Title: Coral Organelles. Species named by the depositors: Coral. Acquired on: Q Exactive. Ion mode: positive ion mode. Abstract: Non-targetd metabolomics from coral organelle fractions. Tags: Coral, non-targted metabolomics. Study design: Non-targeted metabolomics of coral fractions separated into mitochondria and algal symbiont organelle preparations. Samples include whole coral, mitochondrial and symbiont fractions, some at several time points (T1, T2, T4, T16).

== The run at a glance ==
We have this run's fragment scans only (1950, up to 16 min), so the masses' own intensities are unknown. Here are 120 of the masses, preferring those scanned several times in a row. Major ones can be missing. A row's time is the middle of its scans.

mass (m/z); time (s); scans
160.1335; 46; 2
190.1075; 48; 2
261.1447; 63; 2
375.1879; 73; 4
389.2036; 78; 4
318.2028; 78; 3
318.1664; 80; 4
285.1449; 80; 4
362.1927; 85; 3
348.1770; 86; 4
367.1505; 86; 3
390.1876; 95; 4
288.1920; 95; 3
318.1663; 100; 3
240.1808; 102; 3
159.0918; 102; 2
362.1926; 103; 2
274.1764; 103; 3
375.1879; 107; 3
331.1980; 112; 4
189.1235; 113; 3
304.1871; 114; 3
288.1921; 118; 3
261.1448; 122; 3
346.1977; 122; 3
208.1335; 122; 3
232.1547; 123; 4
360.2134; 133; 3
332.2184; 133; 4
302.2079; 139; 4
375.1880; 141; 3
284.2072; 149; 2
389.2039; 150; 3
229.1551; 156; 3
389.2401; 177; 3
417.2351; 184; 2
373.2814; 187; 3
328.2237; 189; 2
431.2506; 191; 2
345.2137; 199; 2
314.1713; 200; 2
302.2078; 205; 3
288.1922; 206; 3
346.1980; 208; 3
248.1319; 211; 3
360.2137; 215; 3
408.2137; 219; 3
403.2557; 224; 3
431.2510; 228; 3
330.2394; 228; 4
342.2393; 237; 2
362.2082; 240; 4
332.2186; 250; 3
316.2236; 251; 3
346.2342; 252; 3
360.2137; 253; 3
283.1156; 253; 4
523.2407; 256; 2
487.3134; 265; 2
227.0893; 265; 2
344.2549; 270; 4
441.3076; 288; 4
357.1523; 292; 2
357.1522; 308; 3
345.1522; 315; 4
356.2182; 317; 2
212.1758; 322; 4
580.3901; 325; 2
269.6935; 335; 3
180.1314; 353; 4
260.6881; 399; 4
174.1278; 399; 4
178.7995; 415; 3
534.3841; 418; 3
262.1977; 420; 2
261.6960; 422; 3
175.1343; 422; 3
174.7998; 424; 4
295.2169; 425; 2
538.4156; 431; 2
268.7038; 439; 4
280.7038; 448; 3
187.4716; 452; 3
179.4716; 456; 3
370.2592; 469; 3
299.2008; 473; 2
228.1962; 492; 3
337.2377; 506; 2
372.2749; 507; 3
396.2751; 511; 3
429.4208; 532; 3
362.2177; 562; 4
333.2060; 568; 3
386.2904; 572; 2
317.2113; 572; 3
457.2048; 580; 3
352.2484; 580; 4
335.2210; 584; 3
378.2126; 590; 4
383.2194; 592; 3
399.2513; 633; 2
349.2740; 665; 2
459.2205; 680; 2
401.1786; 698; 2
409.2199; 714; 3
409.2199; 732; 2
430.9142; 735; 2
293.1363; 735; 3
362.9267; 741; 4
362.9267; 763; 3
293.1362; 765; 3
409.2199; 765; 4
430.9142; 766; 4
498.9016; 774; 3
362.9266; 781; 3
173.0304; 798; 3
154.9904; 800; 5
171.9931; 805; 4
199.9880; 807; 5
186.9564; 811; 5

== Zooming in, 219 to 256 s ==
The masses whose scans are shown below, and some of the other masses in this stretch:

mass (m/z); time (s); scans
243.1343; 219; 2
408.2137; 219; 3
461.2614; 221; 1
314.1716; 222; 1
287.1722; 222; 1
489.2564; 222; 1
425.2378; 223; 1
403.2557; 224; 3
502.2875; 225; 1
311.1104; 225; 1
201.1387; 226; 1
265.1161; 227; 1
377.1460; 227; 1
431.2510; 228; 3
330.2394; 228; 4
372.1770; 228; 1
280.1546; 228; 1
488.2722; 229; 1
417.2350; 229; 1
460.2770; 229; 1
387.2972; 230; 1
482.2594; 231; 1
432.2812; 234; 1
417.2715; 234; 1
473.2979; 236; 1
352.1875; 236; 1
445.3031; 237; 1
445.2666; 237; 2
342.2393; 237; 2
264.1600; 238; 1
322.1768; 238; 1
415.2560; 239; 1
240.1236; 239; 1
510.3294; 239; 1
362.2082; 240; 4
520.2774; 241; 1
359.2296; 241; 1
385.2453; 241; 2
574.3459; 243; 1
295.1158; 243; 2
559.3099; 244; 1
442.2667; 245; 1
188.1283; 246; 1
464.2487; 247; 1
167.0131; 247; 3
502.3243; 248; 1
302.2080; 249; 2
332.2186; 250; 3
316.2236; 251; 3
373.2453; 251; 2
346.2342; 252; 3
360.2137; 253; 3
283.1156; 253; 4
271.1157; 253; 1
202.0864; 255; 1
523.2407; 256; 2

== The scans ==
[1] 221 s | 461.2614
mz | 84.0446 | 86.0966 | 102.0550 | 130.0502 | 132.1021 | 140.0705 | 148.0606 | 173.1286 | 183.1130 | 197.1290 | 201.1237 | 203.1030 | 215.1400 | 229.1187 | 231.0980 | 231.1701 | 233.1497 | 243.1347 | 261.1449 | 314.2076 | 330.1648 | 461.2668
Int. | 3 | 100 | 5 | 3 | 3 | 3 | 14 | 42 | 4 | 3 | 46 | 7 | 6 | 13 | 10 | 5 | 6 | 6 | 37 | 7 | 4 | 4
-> Ion C20H37N4O8+, likely [M+H]+ of C20H36N4O8; structure open. Estimated probability 0.97.
Peaks:
- m/z 86.0966 C5H12N+
- m/z 102.0550 C4H8NO2+
- m/z 148.0606 C5H10NO4+
- m/z 173.1286 C8H17N2O2+
- m/z 201.1237 C9H17N2O3+
- m/z 203.1030 C8H15N2O4+
- m/z 215.1400 C10H19N2O3+
- m/z 229.1187 C10H17N2O4+
- m/z 231.0980 C9H15N2O5+
- m/z 231.1701 C11H23N2O3+
- m/z 233.1497 C10H21N2O4+
- m/z 243.1347 C11H19N2O4+
- m/z 261.1449 C11H21N2O5+
- m/z 314.2076 C15H28N3O4+

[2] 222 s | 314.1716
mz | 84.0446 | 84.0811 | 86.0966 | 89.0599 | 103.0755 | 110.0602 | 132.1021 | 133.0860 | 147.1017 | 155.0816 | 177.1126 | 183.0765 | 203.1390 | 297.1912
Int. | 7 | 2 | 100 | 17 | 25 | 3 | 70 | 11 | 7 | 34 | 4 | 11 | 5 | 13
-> Ion C14H24N3O5+, likely [M+H]+ of C14H23N3O5; structure open. Estimated probability 0.83.
Peaks:
- m/z 84.0446 C4H6NO+
- m/z 86.0966 C5H12N+
- m/z 89.0599 C4H9O2+
- m/z 103.0755 C5H11O2+
- m/z 132.1021 C6H14NO2+
- m/z 133.0860 C6H13O3+
- m/z 147.1017 C7H15O3+
- m/z 155.0816 C7H11N2O2+
- m/z 183.0765 C8H11N2O3+
- m/z 203.1390 C9H19N2O3+
Ranked candidates for C14H23N3O5 [M+H]+:
- 0.08 CCC(C)C(NC(=O)C(C)NC(=O)C1CCC(=O)N1)C(=O)O (in silico)
- 0.03 CC(C)CC(NC(=O)C(C)NC(=O)C1CCC(=O)N1)C(=O)O (in silico)
- 0.89 other

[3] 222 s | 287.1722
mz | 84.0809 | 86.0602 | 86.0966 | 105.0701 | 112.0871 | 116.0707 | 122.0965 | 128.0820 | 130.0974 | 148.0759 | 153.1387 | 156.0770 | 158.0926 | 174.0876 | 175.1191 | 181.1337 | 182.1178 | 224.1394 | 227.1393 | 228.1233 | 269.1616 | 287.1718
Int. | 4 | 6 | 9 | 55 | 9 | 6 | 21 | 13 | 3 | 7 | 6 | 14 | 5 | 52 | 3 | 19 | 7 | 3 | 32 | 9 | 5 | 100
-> Ion C12H23N4O4+, likely [M+H]+ of C12H22N4O4; structure open. Estimated probability 0.92. Likely class: Carboxylic acids and derivatives.
Peaks:
- m/z 84.0809 C5H10N+
- m/z 86.0602 C4H8NO+
- m/z 86.0966 C5H12N+
- m/z 105.0701 C8H9+
- m/z 112.0871 C5H10N3+
- m/z 116.0707 C5H10NO2+
- m/z 122.0965 C8H12N+
- m/z 128.0820 C5H10N3O+
- m/z 130.0974 C5H12N3O+
- m/z 148.0759 C9H10NO+
- m/z 153.1387 C9H17N2+
- m/z 156.0770 C6H10N3O2+
- m/z 158.0926 C6H12N3O2+
- m/z 174.0876 C6H12N3O3+
- m/z 175.1191 C6H15N4O2+
- m/z 181.1337 C10H17N2O+
- m/z 182.1178 C10H16NO2+
- m/z 224.1394 C11H18N3O2+
- m/z 227.1393 C11H19N2O3+
- m/z 228.1233 C11H18NO4+
- m/z 269.1616 C12H21N4O3+
- m/z 287.1718 C12H23N4O4+ precursor

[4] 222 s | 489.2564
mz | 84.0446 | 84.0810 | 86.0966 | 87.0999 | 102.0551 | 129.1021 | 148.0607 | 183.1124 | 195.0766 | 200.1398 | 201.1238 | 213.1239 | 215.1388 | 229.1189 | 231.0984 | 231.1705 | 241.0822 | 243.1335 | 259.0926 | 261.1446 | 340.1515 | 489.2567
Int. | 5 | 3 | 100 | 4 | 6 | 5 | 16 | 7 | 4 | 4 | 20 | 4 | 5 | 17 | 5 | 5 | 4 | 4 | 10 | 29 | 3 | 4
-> Ion C21H37N4O9+, likely [M+H]+ of C21H36N4O9; structure open. Estimated probability 0.96. Likely class: Polypeptides.
Peaks:
- m/z 84.0446 C4H6NO+
- m/z 86.0966 C5H12N+
- m/z 102.0551 C4H8NO2+
- m/z 129.1021 C6H13N2O+
- m/z 148.0607 C5H10NO4+
- m/z 183.1124 C9H15N2O2+
- m/z 201.1238 C9H17N2O3+
- m/z 213.1239 C10H17N2O3+
- m/z 215.1388 C10H19N2O3+
- m/z 229.1189 C10H17N2O4+
- m/z 231.0984 C9H15N2O5+
- m/z 231.1705 C11H23N2O3+
- m/z 241.0822 C10H13N2O5+
- m/z 259.0926 C10H15N2O6+
- m/z 261.1446 C11H21N2O5+
- m/z 489.2567 C21H37N4O9+ precursor

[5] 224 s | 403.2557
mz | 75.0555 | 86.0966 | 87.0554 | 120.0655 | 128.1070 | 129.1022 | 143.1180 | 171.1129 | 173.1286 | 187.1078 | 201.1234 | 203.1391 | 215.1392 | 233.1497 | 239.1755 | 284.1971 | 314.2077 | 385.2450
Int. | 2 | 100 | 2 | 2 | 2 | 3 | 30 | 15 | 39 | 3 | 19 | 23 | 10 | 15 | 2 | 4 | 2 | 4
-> Ion C18H35N4O6+, likely [M+H]+ of C18H34N4O6; structure open. Estimated probability 0.95.
Peaks:
- m/z 86.0966 C5H12N+
- m/z 143.1180 C7H15N2O+
- m/z 171.1129 C8H15N2O2+
- m/z 173.1286 C8H17N2O2+
- m/z 201.1234 C9H17N2O3+
- m/z 203.1391 C9H19N2O3+
- m/z 215.1392 C10H19N2O3+
- m/z 233.1497 C10H21N2O4+
- m/z 284.1971 C14H26N3O3+

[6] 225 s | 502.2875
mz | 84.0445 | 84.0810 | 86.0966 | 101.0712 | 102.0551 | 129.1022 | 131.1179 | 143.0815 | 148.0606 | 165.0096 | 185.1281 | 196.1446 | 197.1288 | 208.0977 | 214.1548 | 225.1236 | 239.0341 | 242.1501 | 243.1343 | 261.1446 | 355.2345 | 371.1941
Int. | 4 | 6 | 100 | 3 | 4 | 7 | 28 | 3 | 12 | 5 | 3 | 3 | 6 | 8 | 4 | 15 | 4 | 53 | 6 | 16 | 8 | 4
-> Ion C22H40N5O8+, likely [M+H]+ of C22H39N5O8; structure open. Estimated probability 0.99.
Peaks:
- m/z 84.0445 C4H6NO+
- m/z 84.0810 C5H10N+
- m/z 86.0966 C5H12N+
- m/z 102.0551 C4H8NO2+
- m/z 129.1022 C6H13N2O+
- m/z 131.1179 C6H15N2O+
- m/z 148.0606 C5H10NO4+
- m/z 197.1288 C10H17N2O2+
- m/z 208.0977 C11H14NO3+
- m/z 225.1236 C11H17N2O3+
- m/z 242.1501 C11H20N3O3+
- m/z 243.1343 C11H19N2O4+
- m/z 261.1446 C11H21N2O5+
- m/z 355.2345 C17H31N4O4+

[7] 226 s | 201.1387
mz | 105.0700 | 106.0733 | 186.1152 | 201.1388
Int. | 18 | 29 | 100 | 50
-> Ion formula C13H17N2+; adduct and structure open. Estimated probability 1.00.
Peaks:
- m/z 105.0700 C8H9+
- m/z 186.1152 C12H14N2+•
- m/z 201.1388 C13H17N2+ precursor

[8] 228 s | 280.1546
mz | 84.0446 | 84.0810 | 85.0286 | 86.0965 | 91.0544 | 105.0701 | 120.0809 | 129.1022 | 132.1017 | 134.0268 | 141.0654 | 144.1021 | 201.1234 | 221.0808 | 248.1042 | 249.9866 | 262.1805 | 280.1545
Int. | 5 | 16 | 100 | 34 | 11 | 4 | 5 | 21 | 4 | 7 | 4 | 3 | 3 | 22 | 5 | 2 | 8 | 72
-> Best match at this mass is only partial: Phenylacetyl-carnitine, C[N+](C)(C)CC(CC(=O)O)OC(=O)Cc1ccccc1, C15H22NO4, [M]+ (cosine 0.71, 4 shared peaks). Formula candidates: C15H22NO4+ 0.86. If C15H22NO4+: assigned product ions: 221.0808 C12H13O4+, 120.0809 C8H10N+, 91.0544 C7H7+, 86.0965 C5H12N+, 85.0286 C4H5O2+, 84.0810 C5H10N+, 84.0446 C4H6NO+. Neutral losses: C3H9N to 221.0808.

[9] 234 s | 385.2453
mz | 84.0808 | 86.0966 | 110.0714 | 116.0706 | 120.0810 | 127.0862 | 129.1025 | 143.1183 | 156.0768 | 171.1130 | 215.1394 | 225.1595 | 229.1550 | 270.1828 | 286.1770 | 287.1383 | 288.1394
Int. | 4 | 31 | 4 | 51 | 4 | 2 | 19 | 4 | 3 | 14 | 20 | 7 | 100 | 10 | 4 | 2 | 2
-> Ion C18H33N4O5+, likely [M+H]+ of C18H32N4O5; structure open. Estimated probability 0.91.
Peaks:
- m/z 84.0808 C5H10N+
- m/z 86.0966 C5H12N+
- m/z 110.0714 C5H8N3+
- m/z 116.0706 C5H10NO2+
- m/z 129.1025 C6H13N2O+
- m/z 143.1183 C7H15N2O+
- m/z 171.1130 C8H15N2O2+
- m/z 215.1394 C10H19N2O3+
- m/z 225.1595 C12H21N2O2+
- m/z 229.1550 C11H21N2O3+
- m/z 286.1770 C13H24N3O4+

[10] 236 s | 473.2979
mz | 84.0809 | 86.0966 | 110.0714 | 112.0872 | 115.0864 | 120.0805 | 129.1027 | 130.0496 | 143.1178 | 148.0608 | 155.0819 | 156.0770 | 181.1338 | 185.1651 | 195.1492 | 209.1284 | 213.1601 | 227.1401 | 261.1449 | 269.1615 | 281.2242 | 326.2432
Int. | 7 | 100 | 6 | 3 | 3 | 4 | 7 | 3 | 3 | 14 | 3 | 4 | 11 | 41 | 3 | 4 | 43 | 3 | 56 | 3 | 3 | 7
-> Ion C22H41N4O7+, likely [M+H]+ of C22H40N4O7; structure open. Estimated probability 0.99.
Peaks:
- m/z 84.0809 C5H10N+
- m/z 86.0966 C5H12N+
- m/z 110.0714 C5H8N3+
- m/z 129.1027 C6H13N2O+
- m/z 148.0608 C5H10NO4+
- m/z 181.1338 C10H17N2O+
- m/z 185.1651 C10H21N2O+
- m/z 213.1601 C11H21N2O2+
- m/z 261.1449 C11H21N2O5+
- m/z 326.2432 C17H32N3O3+

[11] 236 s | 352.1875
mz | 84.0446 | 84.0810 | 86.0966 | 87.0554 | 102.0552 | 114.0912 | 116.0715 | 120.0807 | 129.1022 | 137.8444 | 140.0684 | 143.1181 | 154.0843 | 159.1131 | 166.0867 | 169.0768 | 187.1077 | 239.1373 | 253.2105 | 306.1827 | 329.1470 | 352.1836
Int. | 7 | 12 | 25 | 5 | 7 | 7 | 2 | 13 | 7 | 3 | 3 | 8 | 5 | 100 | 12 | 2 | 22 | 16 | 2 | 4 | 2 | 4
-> Ion C17H26N3O5+, likely [M+H]+ of C17H25N3O5; structure open. Estimated probability 0.98. Likely class: Polypeptides.
Peaks:
- m/z 84.0446 C4H6NO+
- m/z 84.0810 C5H10N+
- m/z 86.0966 C5H12N+
- m/z 87.0554 C3H7N2O+
- m/z 102.0552 C4H8NO2+
- m/z 114.0912 C6H12NO+
- m/z 120.0807 C8H10N+
- m/z 129.1022 C6H13N2O+
- m/z 143.1181 C7H15N2O+
- m/z 159.1131 C7H15N2O2+
- m/z 166.0867 C9H12NO2+
- m/z 187.1077 C8H15N2O3+
- m/z 352.1836 C17H26N3O5+ precursor
Ranked candidates for C17H25N3O5 [M+H]+:
- 0.24 Ser-Val-Phe, CC(C)C(NC(=O)C(N)CO)C(=O)NC(Cc1ccccc1)C(=O)O
- 0.04 Val-Ser-Phe, CC(C)C(N)C(=O)NC(CO)C(=O)NC(Cc1ccccc1)C(=O)O
- 0.72 other

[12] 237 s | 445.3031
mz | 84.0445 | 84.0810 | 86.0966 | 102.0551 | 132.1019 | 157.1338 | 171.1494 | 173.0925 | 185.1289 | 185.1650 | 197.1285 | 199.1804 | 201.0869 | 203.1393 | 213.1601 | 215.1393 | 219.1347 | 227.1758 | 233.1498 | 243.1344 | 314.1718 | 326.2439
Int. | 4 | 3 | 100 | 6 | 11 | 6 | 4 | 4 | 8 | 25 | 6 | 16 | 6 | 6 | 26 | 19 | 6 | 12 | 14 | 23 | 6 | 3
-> Ion C21H41N4O6+, likely [M+H]+ of C21H40N4O6; structure open. Estimated probability 0.95.
Peaks:
- m/z 84.0445 C4H6NO+
- m/z 86.0966 C5H12N+
- m/z 102.0551 C4H8NO2+
- m/z 132.1019 C6H14NO2+
- m/z 157.1338 C8H17N2O+
- m/z 185.1289 C9H17N2O2+
- m/z 185.1650 C10H21N2O+
- m/z 197.1285 C10H17N2O2+
- m/z 199.1804 C11H23N2O+
- m/z 201.0869 C8H13N2O4+
- m/z 203.1393 C9H19N2O3+
- m/z 213.1601 C11H21N2O2+
- m/z 215.1393 C10H19N2O3+
- m/z 219.1347 C9H19N2O4+
- m/z 227.1758 C12H23N2O2+
- m/z 233.1498 C10H21N2O4+
- m/z 243.1344 C11H19N2O4+
- m/z 314.1718 C14H24N3O5+

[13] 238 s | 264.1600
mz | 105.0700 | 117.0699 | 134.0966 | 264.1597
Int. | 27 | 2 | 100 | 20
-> Best ion formula, uncertain: C15H22NO3+. Estimated probability 0.76.
Peaks:
- m/z 105.0700 C8H9+
- m/z 134.0966 C9H12N+
- m/z 264.1597 C15H22NO3+ precursor

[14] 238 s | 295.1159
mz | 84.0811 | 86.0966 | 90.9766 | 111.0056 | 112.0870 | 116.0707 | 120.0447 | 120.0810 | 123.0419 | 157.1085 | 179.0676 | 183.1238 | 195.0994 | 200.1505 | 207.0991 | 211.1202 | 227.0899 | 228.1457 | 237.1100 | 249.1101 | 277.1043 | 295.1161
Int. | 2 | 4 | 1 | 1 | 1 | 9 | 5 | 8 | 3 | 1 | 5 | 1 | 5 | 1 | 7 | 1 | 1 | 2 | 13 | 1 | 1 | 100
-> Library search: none. Formula candidates: C11H15N6O4+ 0.62. If right, neutral C11H14N6O4, [M+H]+. If C11H15N6O4+: fragment formulas: 277.1043 C11H13N6O3+, 249.1101 C10H13N6O2+, 237.1100 C9H13N6O2+, 207.0991 C8H11N6O+, 195.0994 C7H11N6O+, 183.1238 C8H15N4O+, 179.0676 C6H7N6O+, 120.0810 C8H10N+, 120.0447 C7H6NO+, 116.0707 C5H10NO2+, 112.0870 C5H10N3+, 86.0966 C5H12N+, 84.0811 C5H10N+. Neutral losses: CH2O2 to 249.1101.

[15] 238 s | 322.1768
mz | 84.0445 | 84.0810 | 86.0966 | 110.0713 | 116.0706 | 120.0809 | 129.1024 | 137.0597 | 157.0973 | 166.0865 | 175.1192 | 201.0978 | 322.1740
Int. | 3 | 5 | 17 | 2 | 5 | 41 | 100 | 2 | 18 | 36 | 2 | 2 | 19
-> Ion C16H24N3O4+, likely [M+H]+ of C16H23N3O4; structure open. Estimated probability 0.99.
Peaks:
- m/z 84.0810 C5H10N+
- m/z 86.0966 C5H12N+
- m/z 116.0706 C5H10NO2+
- m/z 120.0809 C8H10N+
- m/z 129.1024 C6H13N2O+
- m/z 157.0973 C7H13N2O2+
- m/z 166.0865 C9H12NO2+
- m/z 322.1740 C16H24N3O4+ precursor

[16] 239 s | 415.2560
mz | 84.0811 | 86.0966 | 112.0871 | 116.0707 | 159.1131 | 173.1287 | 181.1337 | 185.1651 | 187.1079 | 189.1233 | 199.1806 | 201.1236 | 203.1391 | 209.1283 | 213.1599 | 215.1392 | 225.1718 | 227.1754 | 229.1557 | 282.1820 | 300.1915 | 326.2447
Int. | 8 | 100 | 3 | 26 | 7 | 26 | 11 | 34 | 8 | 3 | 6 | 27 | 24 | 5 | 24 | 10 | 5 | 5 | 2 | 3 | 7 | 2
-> Ion C19H35N4O6+, likely [M+H]+ of C19H34N4O6; structure open. Estimated probability 0.96.
Peaks:
- m/z 84.0811 C5H10N+
- m/z 86.0966 C5H12N+
- m/z 116.0707 C5H10NO2+
- m/z 159.1131 C7H15N2O2+
- m/z 173.1287 C8H17N2O2+
- m/z 181.1337 C10H17N2O+
- m/z 185.1651 C10H21N2O+
- m/z 187.1079 C8H15N2O3+
- m/z 199.1806 C11H23N2O+
- m/z 201.1236 C9H17N2O3+
- m/z 203.1391 C9H19N2O3+
- m/z 209.1283 C11H17N2O2+
- m/z 213.1599 C11H21N2O2+
- m/z 215.1392 C10H19N2O3+
- m/z 225.1718 C11H21N4O+
- m/z 227.1754 C12H23N2O2+
- m/z 300.1915 C14H26N3O4+

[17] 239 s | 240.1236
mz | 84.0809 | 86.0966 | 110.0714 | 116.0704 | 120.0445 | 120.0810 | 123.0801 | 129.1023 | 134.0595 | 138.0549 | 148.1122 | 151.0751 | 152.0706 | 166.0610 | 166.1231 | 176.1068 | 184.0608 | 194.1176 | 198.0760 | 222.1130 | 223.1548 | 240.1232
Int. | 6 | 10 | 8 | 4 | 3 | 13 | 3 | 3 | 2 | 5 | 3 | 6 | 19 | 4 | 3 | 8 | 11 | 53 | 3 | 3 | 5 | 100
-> Ion C12H18NO4+, likely [M+H]+ of C12H17NO4; structure open. Estimated probability 0.91. Likely class: Carboxylic acids and derivatives.
Peaks:
- m/z 84.0809 C5H10N+
- m/z 86.0966 C5H12N+
- m/z 116.0704 C5H10NO2+
- m/z 120.0445 C7H6NO+
- m/z 120.0810 C8H10N+
- m/z 123.0801 C8H11O+
- m/z 134.0595 C8H8NO+
- m/z 138.0549 C7H8NO2+
- m/z 148.1122 C10H14N+
- m/z 151.0751 C9H11O2+
- m/z 152.0706 C8H10NO2+
- m/z 166.1231 C10H16NO+
- m/z 176.1068 C11H14NO+
- m/z 184.0608 C8H10NO4+
- m/z 194.1176 C11H16NO2+
- m/z 198.0760 C9H12NO4+
- m/z 222.1130 C12H16NO3+
- m/z 240.1232 C12H18NO4+ precursor

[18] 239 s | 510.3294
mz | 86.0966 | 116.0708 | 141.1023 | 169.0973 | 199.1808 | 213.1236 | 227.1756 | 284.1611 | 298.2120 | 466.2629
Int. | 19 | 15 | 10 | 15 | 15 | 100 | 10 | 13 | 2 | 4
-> Ion C25H44N5O6+, likely [M+H]+ of C25H43N5O6; structure open. Estimated probability 0.98. Likely class: Polypeptides.
Peaks:
- m/z 86.0966 C5H12N+
- m/z 116.0708 C5H10NO2+
- m/z 141.1023 C7H13N2O+
- m/z 169.0973 C8H13N2O2+
- m/z 199.1808 C11H23N2O+
- m/z 213.1236 C10H17N2O3+
- m/z 227.1756 C12H23N2O2+
- m/z 284.1611 C13H22N3O4+

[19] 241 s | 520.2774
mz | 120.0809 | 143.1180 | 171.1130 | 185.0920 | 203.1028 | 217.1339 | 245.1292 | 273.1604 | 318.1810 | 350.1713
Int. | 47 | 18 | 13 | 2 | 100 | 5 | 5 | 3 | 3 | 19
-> Ion C25H38N5O7+, likely [M+H]+ of C25H37N5O7; structure open. Estimated probability 1.00. Likely class: Polypeptides.
Peaks:
- m/z 120.0809 C8H10N+
- m/z 143.1180 C7H15N2O+
- m/z 171.1130 C8H15N2O2+
- m/z 203.1028 C8H15N2O4+
- m/z 217.1339 C13H17N2O+
- m/z 245.1292 C14H17N2O2+
- m/z 350.1713 C17H24N3O5+

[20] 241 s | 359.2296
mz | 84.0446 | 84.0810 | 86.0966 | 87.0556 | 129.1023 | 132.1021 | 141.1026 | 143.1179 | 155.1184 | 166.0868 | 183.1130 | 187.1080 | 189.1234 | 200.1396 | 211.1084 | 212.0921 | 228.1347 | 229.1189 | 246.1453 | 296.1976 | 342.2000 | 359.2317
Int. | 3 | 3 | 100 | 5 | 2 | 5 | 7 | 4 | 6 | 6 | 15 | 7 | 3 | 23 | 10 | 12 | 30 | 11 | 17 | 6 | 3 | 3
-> Tentatively Leu-Asn-Ile, CCC(C)C(NC(=O)C(CC(N)=O)NC(=O)C(N)CC(C)C)C(=O)O or a related isomer (C16H30N4O5, [M+H]+). Estimated probability 0.52.
Peaks:
- m/z 86.0966 C5H12N+
- m/z 87.0556 C3H7N2O+
- m/z 132.1021 C6H14NO2+
- m/z 141.1026 C7H13N2O+
- m/z 143.1179 C7H15N2O+
- m/z 155.1184 C8H15N2O+
- m/z 166.0868 C9H12NO2+
- m/z 183.1130 C9H15N2O2+
- m/z 187.1080 C8H15N2O3+
- m/z 200.1396 C9H18N3O2+
- m/z 211.1084 C10H15N2O3+
- m/z 212.0921 C10H14NO4+
- m/z 228.1347 C10H18N3O3+
- m/z 229.1189 C10H17N2O4+
- m/z 246.1453 C10H20N3O4+
- m/z 296.1976 C15H26N3O3+
- m/z 359.2317 C16H31N4O5+ precursor
Ranked candidates for C16H30N4O5 [M+H]+:
- 0.17 Leu-Asn-Ile, CCC(C)C(NC(=O)C(CC(N)=O)NC(=O)C(N)CC(C)C)C(=O)O
- 0.12 Ile-Asn-Ile, CCC(C)C(N)C(=O)NC(CC(N)=O)C(=O)NC(C(=O)O)C(C)CC
- 0.07 Ile-Asn-Leu, CCC(C)C(N)C(=O)NC(CC(N)=O)C(=O)NC(CC(C)C)C(=O)O
- 0.06 Leu-Asn-Leu, CC(C)CC(N)C(=O)NC(CC(N)=O)C(=O)NC(CC(C)C)C(=O)O
- 0.58 other

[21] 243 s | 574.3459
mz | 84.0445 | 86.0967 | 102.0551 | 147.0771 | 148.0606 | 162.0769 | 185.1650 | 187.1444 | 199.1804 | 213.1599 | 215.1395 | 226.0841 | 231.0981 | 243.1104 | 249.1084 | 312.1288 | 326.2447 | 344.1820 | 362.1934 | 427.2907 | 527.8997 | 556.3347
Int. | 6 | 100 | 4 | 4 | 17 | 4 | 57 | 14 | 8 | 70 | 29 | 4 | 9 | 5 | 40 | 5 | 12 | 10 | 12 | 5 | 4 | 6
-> Ion C26H48N5O9+, likely [M+H]+ of C26H47N5O9; structure open. Estimated probability 1.00.
Peaks:
- m/z 84.0445 C4H6NO+
- m/z 86.0967 C5H12N+
- m/z 147.0771 C5H11N2O3+
- m/z 148.0606 C5H10NO4+
- m/z 185.1650 C10H21N2O+
- m/z 187.1444 C9H19N2O2+
- m/z 199.1804 C11H23N2O+
- m/z 213.1599 C11H21N2O2+
- m/z 215.1395 C10H19N2O3+
- m/z 231.0981 C9H15N2O5+
- m/z 249.1084 C9H17N2O6+
- m/z 312.1288 C11H22NO9+
- m/z 326.2447 C17H32N3O3+
- m/z 344.1820 C15H26N3O6+
- m/z 362.1934 C15H28N3O7+
- m/z 556.3347 C26H46N5O8+

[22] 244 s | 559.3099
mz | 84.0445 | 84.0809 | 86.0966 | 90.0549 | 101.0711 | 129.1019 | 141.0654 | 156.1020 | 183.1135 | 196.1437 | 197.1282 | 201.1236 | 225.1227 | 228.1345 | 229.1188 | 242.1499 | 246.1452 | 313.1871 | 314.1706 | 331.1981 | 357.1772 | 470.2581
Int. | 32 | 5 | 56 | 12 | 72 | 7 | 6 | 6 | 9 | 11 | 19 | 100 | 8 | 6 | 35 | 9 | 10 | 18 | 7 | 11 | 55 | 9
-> Ion C24H43N6O9+, likely [M+H]+ of C24H42N6O9; structure open. Estimated probability 0.80.
Peaks:
- m/z 84.0445 C4H6NO+
- m/z 84.0809 C5H10N+
- m/z 86.0966 C5H12N+
- m/z 90.0549 C3H8NO2+
- m/z 101.0711 C4H9N2O+
- m/z 129.1019 C6H13N2O+
- m/z 141.0654 C6H9N2O2+
- m/z 156.1020 C8H14NO2+
- m/z 183.1135 C9H15N2O2+
- m/z 196.1437 C10H18N3O+
- m/z 197.1282 C10H17N2O2+
- m/z 201.1236 C9H17N2O3+
- m/z 225.1227 C11H17N2O3+
- m/z 228.1345 C10H18N3O3+
- m/z 229.1188 C10H17N2O4+
- m/z 242.1499 C11H20N3O3+
- m/z 246.1452 C10H20N3O4+
- m/z 313.1871 C14H25N4O4+
- m/z 314.1706 C14H24N3O5+
- m/z 331.1981 C14H27N4O5+
- m/z 357.1772 C15H25N4O6+
Ranked candidates for C24H42N6O9 [M+H]+:
- 0.10 CC(C)CC(NC(=O)C(N)CC(=O)O)C(=O)NC(CCC(N)=O)C(=O)NC(CC(C)C)C(=O)NC(C)C(=O)O (in silico)
- 0.90 other

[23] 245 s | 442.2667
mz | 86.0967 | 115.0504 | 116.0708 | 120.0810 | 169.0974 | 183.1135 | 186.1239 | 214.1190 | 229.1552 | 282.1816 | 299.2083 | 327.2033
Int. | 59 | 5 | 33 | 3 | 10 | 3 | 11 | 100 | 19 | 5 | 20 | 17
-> Ion C20H36N5O6+, likely [M+H]+ of C20H35N5O6; structure open. Estimated probability 1.00.
Peaks:
- m/z 86.0967 C5H12N+
- m/z 115.0504 C4H7N2O2+
- m/z 116.0708 C5H10NO2+
- m/z 169.0974 C8H13N2O2+
- m/z 186.1239 C8H16N3O2+
- m/z 214.1190 C9H16N3O3+
- m/z 229.1552 C11H21N2O3+
- m/z 282.1816 C14H24N3O3+
- m/z 299.2083 C14H27N4O3+
- m/z 327.2033 C15H27N4O4+

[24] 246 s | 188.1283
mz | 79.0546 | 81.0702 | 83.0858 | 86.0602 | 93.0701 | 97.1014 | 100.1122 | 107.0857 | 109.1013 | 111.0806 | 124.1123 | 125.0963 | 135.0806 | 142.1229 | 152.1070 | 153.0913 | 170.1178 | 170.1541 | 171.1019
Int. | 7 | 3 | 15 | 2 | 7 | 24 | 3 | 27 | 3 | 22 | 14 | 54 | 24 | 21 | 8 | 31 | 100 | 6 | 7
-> Tentatively 9-amino-9-oxononanoic acid, NC(=O)CCCCCCCC(=O)O (C9H17NO3, [M+H]+). Estimated probability 0.53. Likely class: Fatty Acyls.
Peaks:
- m/z 79.0546 C6H7+
- m/z 83.0858 C6H11+
- m/z 93.0701 C7H9+
- m/z 97.1014 C7H13+
- m/z 107.0857 C8H11+
- m/z 111.0806 C7H11O+
- m/z 124.1123 C8H14N+
- m/z 125.0963 C8H13O+
- m/z 135.0806 C9H11O+
- m/z 142.1229 C8H16NO+
- m/z 152.1070 C9H14NO+
- m/z 153.0913 C9H13O2+
- m/z 170.1178 C9H16NO2+
- m/z 171.1019 C9H15O3+
Ranked candidates for C9H17NO3 [M+H]+:
- 0.53 9-amino-9-oxononanoic acid, NC(=O)CCCCCCCC(=O)O
- 0.07 8-amino-7-oxononanoic acid, CC(N)C(=O)CCCCCC(=O)O
- 0.05 8-amino-2-methyl-8-oxooctanoic acid, CC(CCCCCC(N)=O)C(=O)O
- 0.35 other

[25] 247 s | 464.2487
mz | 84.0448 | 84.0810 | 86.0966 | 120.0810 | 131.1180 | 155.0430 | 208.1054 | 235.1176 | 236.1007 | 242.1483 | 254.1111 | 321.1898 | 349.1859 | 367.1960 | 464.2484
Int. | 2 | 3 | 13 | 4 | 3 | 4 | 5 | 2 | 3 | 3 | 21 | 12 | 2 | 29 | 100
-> Appears at about the same time as scan 23, and together they fit one molecule, C20H35N5O6, as [M+H]+ there and [M+Na]+ here. The ion is then C20H35N5NaO6+.
Peaks:
- m/z 84.0448 C4H6NO+
- m/z 84.0810 C5H10N+
- m/z 86.0966 C5H12N+
- m/z 120.0810 C8H10N+
- m/z 131.1180 C6H15N2O+
- m/z 155.0430 C4H8N2NaO3+
- m/z 208.1054 C8H15N3NaO2+
- m/z 236.1007 C9H15N3NaO3+
- m/z 242.1483 C9H21N3NaO3+
- m/z 254.1111 C9H17N3NaO4+
- m/z 321.1898 C14H26N4NaO3+
- m/z 349.1859 C15H26N4NaO4+
- m/z 367.1960 C15H28N4NaO5+
- m/z 464.2484 C20H35N5NaO6+ precursor

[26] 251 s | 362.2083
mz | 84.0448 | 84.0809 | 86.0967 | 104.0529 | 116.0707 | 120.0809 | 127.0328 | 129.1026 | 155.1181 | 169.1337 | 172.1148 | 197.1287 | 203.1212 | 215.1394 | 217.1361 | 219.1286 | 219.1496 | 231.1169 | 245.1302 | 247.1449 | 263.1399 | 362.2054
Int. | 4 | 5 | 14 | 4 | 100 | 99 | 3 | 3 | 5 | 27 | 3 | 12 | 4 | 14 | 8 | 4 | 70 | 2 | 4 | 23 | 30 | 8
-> Tentatively Phe-Val-Pro, CC(C)C(NC(=O)C(N)Cc1ccccc1)C(=O)N1CCCC1C(=O)O or a related isomer (C19H27N3O4, [M+H]+). Estimated probability 0.51. Likely class: Carboxylic acids and derivatives.
Peaks:
- m/z 84.0448 C4H6NO+
- m/z 84.0809 C5H10N+
- m/z 86.0967 C5H12N+
- m/z 116.0707 C5H10NO2+
- m/z 120.0809 C8H10N+
- m/z 155.1181 C8H15N2O+
- m/z 169.1337 C9H17N2O+
- m/z 197.1287 C10H17N2O2+
- m/z 215.1394 C10H19N2O3+
- m/z 219.1496 C13H19N2O+
- m/z 247.1449 C14H19N2O2+
- m/z 263.1399 C14H19N2O3+
- m/z 362.2054 C19H28N3O4+ precursor
Ranked candidates for C19H27N3O4 [M+H]+:
- 0.09 Phe-Val-Pro, CC(C)C(NC(=O)C(N)Cc1ccccc1)C(=O)N1CCCC1C(=O)O
- 0.07 Val-Phe-Pro, CC(C)C(N)C(=O)NC(Cc1ccccc1)C(=O)N1CCCC1C(=O)O
- 0.84 other

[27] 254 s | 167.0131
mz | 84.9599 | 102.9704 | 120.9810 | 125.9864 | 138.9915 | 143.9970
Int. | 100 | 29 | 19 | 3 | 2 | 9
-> Reads as inorganic or metal-containing ion. Estimated probability 0.80.

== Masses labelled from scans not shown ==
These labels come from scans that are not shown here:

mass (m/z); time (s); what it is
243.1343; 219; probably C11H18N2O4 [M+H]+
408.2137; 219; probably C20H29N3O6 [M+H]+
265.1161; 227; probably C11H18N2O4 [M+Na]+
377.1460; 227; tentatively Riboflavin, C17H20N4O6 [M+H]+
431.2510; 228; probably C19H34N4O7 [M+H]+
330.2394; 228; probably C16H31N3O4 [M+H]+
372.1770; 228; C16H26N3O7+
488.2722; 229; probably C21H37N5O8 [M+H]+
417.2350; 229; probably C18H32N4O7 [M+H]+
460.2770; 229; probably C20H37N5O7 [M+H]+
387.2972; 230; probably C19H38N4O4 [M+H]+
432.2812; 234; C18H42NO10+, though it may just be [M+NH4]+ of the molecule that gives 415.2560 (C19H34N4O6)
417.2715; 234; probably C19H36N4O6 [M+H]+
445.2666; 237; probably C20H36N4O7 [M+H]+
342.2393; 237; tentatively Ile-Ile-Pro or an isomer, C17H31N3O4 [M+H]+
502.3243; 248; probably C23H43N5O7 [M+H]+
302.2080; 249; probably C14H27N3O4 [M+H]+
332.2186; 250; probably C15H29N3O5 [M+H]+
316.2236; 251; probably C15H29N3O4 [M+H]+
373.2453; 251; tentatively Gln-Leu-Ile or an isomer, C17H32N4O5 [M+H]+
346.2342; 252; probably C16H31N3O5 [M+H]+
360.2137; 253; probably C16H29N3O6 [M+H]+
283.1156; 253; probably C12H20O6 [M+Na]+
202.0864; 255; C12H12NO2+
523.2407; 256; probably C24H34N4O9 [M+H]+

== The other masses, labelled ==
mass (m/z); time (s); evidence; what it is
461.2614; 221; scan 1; probably C20H36N4O8 [M+H]+
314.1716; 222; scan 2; probably C14H23N3O5 [M+H]+
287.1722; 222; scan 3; probably C12H22N4O4 [M+H]+
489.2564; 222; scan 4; probably C21H36N4O9 [M+H]+
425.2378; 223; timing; probably [M+Na]+ of the molecule that gives 403.2557 (C18H34N4O6)
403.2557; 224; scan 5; probably C18H34N4O6 [M+H]+
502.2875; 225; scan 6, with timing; probably [2M+NH4]+ of the molecule that gives 265.1161 (C11H18N2O4)
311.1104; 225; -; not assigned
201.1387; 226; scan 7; C13H17N2+
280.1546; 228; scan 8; not assigned
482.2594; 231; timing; probably [M+Na]+ of the molecule that gives 460.2770 (C20H37N5O7)
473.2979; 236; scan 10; probably C22H40N4O7 [M+H]+
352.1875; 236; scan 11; probably C17H25N3O5 [M+H]+
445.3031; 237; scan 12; probably C21H40N4O6 [M+H]+
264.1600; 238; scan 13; tentatively C15H22NO3+
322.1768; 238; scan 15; probably C16H23N3O4 [M+H]+
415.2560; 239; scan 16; probably C19H34N4O6 [M+H]+
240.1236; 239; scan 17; probably C12H17NO4 [M+H]+
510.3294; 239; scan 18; probably C25H43N5O6 [M+H]+
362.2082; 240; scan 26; tentatively Phe-Val-Pro or an isomer, C19H27N3O4 [M+H]+
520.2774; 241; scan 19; probably C25H37N5O7 [M+H]+
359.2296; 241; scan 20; tentatively Leu-Asn-Ile or an isomer, C16H30N4O5 [M+H]+
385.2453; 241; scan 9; probably C18H32N4O5 [M+H]+
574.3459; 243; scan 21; probably C26H47N5O9 [M+H]+
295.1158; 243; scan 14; not assigned
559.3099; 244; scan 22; probably C24H42N6O9 [M+H]+
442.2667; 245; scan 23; probably C20H35N5O6 [M+H]+
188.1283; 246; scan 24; tentatively 9-amino-9-oxononanoic acid, C9H17NO3 [M+H]+
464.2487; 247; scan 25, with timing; probably [M+Na]+ of the molecule that gives 442.2667 (C20H35N5O6)
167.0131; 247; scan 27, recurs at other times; probably an inorganic or metal-containing ion (perhaps background, or a peak's tail)
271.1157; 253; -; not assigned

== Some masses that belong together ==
- At 224 s, 2 masses probably come from one molecule, C18H34N4O6: 403.2557 [M+H]+ and 425.2378 [M+Na]+.
- At 227 s, 2 masses probably come from one molecule, C11H18N2O4: 265.1161 [M+Na]+ and 502.2875 [2M+NH4]+.
- At 229 s, 2 masses probably come from one molecule, C20H37N5O7: 460.2770 [M+H]+ and 482.2594 [M+Na]+.
- At 245 s, 2 masses probably come from one molecule, C20H35N5O6: 442.2667 [M+H]+ and 464.2487 [M+Na]+.